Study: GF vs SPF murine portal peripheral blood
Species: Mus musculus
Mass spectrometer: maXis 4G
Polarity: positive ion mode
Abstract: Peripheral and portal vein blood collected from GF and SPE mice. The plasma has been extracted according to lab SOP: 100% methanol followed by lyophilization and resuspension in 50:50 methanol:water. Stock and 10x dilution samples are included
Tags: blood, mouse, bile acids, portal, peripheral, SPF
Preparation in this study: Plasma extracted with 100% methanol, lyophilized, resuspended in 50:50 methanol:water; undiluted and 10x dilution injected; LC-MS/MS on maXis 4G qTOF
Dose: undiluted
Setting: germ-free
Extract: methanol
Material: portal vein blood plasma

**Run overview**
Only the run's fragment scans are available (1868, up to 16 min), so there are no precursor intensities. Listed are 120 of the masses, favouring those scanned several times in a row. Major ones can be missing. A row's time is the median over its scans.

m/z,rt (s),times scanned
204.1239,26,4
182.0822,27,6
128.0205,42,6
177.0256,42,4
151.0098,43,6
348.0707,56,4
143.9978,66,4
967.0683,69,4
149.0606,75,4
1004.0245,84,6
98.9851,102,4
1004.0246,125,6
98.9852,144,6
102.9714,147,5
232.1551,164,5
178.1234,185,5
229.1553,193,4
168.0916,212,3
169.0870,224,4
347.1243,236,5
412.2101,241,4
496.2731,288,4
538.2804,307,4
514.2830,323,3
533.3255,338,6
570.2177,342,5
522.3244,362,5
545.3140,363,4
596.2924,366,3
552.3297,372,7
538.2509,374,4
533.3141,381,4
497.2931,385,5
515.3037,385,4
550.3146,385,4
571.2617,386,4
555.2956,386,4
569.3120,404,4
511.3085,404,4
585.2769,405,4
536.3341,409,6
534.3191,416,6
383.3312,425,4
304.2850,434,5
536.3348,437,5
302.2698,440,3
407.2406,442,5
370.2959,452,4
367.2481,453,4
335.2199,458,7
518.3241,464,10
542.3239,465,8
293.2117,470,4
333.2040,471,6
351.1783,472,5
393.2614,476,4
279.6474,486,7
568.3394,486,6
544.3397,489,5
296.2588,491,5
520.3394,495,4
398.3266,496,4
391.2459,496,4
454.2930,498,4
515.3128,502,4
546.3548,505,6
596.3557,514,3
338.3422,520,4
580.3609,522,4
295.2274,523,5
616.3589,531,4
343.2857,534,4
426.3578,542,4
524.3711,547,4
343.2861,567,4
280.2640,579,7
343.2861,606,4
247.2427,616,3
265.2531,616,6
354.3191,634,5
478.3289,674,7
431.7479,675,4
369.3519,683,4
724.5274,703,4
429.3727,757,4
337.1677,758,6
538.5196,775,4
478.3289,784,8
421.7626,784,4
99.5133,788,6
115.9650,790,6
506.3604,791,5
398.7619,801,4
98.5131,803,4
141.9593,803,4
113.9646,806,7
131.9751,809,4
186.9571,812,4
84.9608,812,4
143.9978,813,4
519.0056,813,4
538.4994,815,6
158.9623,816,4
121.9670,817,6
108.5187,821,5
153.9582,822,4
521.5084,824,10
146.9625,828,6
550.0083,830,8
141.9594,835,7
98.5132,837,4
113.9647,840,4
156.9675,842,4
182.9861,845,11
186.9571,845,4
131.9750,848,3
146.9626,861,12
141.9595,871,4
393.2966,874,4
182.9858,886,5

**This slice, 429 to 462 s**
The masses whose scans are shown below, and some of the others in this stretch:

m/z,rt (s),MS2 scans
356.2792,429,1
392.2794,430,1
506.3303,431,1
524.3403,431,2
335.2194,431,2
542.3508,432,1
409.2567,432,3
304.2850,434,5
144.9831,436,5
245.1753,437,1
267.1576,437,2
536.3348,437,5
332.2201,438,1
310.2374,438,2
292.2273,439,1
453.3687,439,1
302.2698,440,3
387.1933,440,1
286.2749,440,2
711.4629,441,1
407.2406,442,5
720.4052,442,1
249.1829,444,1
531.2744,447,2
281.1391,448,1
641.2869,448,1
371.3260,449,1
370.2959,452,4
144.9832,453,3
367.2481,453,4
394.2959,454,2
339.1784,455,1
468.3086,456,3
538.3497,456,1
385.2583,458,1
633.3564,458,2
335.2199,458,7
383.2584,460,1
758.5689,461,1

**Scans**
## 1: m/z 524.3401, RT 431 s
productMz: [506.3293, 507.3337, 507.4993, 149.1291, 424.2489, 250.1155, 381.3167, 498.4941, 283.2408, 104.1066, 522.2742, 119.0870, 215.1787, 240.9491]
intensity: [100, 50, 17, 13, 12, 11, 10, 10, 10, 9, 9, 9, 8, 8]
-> Ion formula C29H50NO5S+; adduct and structure open.

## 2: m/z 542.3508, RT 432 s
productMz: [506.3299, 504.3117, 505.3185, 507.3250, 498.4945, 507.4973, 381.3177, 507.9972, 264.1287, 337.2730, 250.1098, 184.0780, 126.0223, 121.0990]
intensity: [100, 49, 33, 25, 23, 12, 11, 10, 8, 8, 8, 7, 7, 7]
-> Tentative composition C29H52NO6S+.

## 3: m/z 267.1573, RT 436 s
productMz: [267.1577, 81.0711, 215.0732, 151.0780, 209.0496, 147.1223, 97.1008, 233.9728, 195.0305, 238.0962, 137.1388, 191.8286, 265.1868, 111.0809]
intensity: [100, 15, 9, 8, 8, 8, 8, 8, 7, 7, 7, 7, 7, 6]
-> Low-mass fragments fit 111.0809 C7H11O+.

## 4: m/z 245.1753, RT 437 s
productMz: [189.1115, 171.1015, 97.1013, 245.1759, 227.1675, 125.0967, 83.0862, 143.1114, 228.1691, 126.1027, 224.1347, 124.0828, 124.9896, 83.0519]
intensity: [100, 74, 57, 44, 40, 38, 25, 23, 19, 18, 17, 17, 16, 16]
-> Low-mass fragments fit 125.0967 C8H13O+, 97.1013 C7H13+, 83.0862 C6H11+.

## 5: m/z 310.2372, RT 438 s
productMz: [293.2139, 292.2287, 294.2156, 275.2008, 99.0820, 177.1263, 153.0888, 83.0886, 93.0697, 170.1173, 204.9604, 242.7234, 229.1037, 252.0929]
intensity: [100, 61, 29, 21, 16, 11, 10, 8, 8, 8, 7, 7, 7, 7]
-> Ion C18H32NO3+, likely [M+H]+ of C18H31NO3; structure open.

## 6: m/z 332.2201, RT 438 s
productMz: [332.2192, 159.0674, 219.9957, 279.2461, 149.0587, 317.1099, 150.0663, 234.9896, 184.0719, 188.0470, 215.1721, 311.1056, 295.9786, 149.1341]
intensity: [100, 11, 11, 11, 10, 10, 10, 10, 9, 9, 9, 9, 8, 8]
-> Elutes with scan 5, and the two masses fit one molecule, C18H31NO3, as [M+H]+ there and [M+Na]+ here. Without that clue: Low-mass fragments fit 159.0674 C8H7N4+.

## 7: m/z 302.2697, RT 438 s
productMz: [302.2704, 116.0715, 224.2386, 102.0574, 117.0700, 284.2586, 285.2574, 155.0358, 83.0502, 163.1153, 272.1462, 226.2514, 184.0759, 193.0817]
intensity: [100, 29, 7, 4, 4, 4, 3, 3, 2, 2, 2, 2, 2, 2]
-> Tentative composition C17H36NO3+. This scan alone may not settle the call. Estimated probability 0.79.
Assigned peaks: 83.0502: C5H7O+; 116.0715: C5H10NO2+; 117.0700: C9H9+; 224.2386: C15H30N+ loss of C2H6O3; 284.2586: C17H34NO2+ loss of H2O; 302.2704: C17H36NO3+ (precursor)

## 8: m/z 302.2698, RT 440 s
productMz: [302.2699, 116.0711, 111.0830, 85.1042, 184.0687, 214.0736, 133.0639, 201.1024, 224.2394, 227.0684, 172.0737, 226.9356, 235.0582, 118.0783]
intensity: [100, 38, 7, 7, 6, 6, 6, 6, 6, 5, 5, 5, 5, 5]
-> Tentative composition C17H36NO3+. This scan alone may not settle the call.

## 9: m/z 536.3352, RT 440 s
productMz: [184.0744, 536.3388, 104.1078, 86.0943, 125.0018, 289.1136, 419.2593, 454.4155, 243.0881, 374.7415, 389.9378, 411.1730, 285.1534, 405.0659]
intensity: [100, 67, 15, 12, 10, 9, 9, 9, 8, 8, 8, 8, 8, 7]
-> Ion C26H51NO8P+, likely [M+H]+ of C26H50NO8P; structure open. Estimated probability 0.78. Likely class: Glycerophospholipids. This scan alone may not settle the call.
Assigned peaks: 104.1078: C5H14NO+; 184.0744: C5H15NO4P+; 536.3388: C26H51NO8P+ (precursor)

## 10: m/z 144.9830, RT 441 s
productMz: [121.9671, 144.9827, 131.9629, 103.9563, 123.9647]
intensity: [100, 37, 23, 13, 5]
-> Tentative composition C5H2N2NaS+. This spectrum alone may not be enough to confirm it. Some main peaks are unassigned, so the spectrum may be mixed.

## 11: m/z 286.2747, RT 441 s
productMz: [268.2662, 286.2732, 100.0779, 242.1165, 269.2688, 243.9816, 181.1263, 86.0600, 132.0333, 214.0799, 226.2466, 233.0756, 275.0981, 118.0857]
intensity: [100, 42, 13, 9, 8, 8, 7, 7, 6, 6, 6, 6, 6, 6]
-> Ion formula C17H36NO2+; adduct and structure open. This scan alone may not settle the call.

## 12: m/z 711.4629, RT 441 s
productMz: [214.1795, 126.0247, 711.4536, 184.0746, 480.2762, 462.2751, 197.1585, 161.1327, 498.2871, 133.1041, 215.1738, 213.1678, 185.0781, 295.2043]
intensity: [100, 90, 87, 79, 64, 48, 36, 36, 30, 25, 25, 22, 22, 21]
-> Low-mass fragments fit 161.1327 C12H17+.

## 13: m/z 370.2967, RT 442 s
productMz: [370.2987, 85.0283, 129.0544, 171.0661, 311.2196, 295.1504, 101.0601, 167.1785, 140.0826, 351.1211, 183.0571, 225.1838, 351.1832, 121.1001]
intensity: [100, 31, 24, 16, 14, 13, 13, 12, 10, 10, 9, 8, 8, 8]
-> Low-mass fragments fit 171.0661 C8H11O4+, 140.0826 C6H10N3O+, 101.0601 C5H9O2+.

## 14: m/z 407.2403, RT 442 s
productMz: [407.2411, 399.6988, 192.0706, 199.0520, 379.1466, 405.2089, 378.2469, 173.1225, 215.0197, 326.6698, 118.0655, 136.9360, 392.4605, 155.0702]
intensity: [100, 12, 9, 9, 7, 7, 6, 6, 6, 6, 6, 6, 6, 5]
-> Low-mass fragments fit 118.0655 C8H8N+.

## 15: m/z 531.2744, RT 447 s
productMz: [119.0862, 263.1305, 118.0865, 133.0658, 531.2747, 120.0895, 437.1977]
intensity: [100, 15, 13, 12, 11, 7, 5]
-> Low-mass fragments fit 119.0862 C9H11+, 118.0865 C5H12NO2+.

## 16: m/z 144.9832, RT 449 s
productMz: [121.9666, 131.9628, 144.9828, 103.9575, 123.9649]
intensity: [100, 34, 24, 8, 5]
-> Likely chromium adduct ion: CrC2H7NO3+. This scan alone may not settle the call. Estimated probability 0.79.

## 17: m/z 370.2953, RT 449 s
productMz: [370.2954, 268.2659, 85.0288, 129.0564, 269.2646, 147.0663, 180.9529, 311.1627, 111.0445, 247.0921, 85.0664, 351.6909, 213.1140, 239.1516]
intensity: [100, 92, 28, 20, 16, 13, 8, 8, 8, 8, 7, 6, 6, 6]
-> Tentative composition C21H40NO4+.

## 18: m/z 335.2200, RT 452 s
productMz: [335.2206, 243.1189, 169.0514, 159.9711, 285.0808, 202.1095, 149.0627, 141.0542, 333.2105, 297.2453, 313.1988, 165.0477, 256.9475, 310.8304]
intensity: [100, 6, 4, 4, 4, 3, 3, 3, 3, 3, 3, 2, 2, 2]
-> No annotation.

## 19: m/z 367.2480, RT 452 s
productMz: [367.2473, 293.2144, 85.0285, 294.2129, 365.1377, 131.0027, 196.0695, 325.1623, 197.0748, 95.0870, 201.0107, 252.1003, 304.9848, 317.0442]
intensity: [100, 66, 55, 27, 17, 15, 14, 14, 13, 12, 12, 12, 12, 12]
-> Low-mass fragments fit 85.0285 C4H5O2+.

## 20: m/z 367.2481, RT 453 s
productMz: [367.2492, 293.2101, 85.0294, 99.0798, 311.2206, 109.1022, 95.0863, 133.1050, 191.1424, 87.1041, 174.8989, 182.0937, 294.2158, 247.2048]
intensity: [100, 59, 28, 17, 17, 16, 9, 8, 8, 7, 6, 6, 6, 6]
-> Low-mass fragments fit 95.0863 C7H11+.

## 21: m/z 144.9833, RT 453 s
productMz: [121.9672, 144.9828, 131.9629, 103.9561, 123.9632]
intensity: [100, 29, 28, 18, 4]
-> Likely chromium adduct ion: CrC2H7NO3+. This scan alone may not settle the call. Estimated probability 0.76.

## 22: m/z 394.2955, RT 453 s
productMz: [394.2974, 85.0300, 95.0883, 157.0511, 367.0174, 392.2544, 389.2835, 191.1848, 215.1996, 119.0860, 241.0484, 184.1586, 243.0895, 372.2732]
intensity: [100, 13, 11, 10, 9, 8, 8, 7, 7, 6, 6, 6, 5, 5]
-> Tentative composition C23H40NO4+. This scan alone may not settle the call.

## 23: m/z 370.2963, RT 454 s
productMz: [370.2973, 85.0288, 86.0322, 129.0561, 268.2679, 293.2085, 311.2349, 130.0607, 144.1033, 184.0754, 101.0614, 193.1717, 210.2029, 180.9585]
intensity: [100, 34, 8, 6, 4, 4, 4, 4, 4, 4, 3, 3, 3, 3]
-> Ion formula C21H40NO4+; adduct and structure open. This scan alone may not settle the call. Estimated probability 0.95.
Assigned peaks: 85.0288: C4H5O2+; 129.0561: C6H9O3+; 144.1033: C7H14NO2+; 370.2973: C21H40NO4+ (precursor)

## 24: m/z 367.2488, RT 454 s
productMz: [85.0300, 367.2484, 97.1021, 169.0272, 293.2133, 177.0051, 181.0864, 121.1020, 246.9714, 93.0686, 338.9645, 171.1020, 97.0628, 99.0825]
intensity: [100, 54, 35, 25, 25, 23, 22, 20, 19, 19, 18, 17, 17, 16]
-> Low-mass fragments fit 171.1020 C9H15O3+, 121.1020 C9H13+.

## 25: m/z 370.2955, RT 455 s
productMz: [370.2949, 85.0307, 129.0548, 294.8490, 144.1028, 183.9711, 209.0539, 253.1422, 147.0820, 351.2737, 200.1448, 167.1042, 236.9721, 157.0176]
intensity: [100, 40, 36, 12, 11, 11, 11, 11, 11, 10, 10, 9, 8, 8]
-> Ion formula C21H40NO4+; adduct and structure open. This scan alone may not settle the call.

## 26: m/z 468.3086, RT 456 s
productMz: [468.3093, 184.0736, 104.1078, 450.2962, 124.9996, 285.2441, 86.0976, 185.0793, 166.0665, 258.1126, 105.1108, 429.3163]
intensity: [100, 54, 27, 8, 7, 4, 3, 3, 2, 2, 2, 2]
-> Level 3: LPC 14:0 | C22H46NO7P | [M+H]+.
Assigned peaks: 86.0976: C5H12N+; 104.1078: C5H14NO+; 124.9996: C2H6O4P+; 184.0736: C5H15NO4P+; 285.2441: C17H33O3+; 468.3093: C22H47NO7P+ (precursor)

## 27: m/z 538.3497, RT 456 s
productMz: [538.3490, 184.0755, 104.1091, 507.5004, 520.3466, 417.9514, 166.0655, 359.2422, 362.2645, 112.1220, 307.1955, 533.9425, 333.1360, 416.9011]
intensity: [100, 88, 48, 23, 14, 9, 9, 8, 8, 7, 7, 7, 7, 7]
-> No annotation.

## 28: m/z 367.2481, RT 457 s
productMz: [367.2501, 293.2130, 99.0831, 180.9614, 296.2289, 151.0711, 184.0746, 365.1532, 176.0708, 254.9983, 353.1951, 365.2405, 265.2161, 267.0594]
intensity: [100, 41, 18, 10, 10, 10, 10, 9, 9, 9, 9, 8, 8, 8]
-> Tentative composition C21H35O5+.

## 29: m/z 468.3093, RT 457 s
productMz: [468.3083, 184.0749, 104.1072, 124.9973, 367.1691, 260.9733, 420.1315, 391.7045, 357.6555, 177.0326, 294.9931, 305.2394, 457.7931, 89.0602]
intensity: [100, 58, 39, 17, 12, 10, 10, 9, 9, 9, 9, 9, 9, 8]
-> Lipid: LPC 14:0 (C22H46NO7P, [M+H]+).
Assigned peaks: 89.0602: C4H9O2+; 104.1072: C5H14NO+; 177.0326: C6H10O4P+; 184.0749: C5H15NO4P+; 468.3083: C22H47NO7P+ (precursor)

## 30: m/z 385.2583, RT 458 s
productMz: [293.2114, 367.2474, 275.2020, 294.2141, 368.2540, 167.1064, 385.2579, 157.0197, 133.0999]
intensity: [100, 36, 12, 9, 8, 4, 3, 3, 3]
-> Ion C21H37O6+, likely [M+H]+ of C21H36O6; structure open. Estimated probability 0.75.
Assigned peaks: 275.2020: C18H27O2+; 293.2114: C18H29O3+ loss of C3H8O3; 385.2579: C21H37O6+ (precursor)

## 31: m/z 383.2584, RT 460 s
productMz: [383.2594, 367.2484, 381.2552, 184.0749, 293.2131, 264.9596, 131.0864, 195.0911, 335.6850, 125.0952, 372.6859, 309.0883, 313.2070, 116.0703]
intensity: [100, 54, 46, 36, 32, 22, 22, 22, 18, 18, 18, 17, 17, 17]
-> Low-mass fragments fit 131.0864 C10H11+.

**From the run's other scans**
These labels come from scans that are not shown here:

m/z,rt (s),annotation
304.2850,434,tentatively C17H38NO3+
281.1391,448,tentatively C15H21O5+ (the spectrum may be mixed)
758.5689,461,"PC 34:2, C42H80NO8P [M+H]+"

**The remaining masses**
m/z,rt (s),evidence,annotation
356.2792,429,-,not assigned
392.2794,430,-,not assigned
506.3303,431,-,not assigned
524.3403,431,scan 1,probably C29H50NO5S+
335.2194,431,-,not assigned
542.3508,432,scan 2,tentatively C29H52NO6S+
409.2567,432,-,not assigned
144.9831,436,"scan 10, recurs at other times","tentatively C5H2N2NaS+ (the spectrum may be mixed) (perhaps background, or a peak's tail)"
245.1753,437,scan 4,not assigned
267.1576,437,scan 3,not assigned
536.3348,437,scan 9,probably C26H50NO8P [M+H]+
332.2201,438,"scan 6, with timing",probably [M+Na]+ of the molecule that gives 310.2374 (C18H31NO3)
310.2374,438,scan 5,probably C18H31NO3 [M+H]+
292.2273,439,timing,probably [M+H-H2O]+ of the molecule that gives 310.2374 (C18H31NO3)
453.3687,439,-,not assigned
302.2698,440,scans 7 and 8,tentatively C17H36NO3+
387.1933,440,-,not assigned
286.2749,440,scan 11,probably C17H36NO2+
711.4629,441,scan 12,not assigned
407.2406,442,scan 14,not assigned
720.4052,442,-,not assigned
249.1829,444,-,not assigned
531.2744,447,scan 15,not assigned
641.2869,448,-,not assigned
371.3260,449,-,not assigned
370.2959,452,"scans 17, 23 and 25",tentatively C21H40NO4+
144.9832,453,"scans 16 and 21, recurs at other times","probably a chromium adduct ion (perhaps background, or a peak's tail)"
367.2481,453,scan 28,tentatively C21H35O5+
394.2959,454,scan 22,tentatively C23H40NO4+
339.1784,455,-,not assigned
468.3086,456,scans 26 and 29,"LPC 14:0, C22H46NO7P [M+H]+"
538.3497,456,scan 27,not assigned
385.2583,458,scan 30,probably C21H36O6 [M+H]+
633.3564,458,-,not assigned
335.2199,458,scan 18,not assigned
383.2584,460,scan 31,not assigned

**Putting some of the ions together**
- At 438 s, 3 masses probably come from one molecule, C18H31NO3: 310.2374 [M+H]+, 332.2201 [M+Na]+ and 292.2273 [M+H-H2O]+.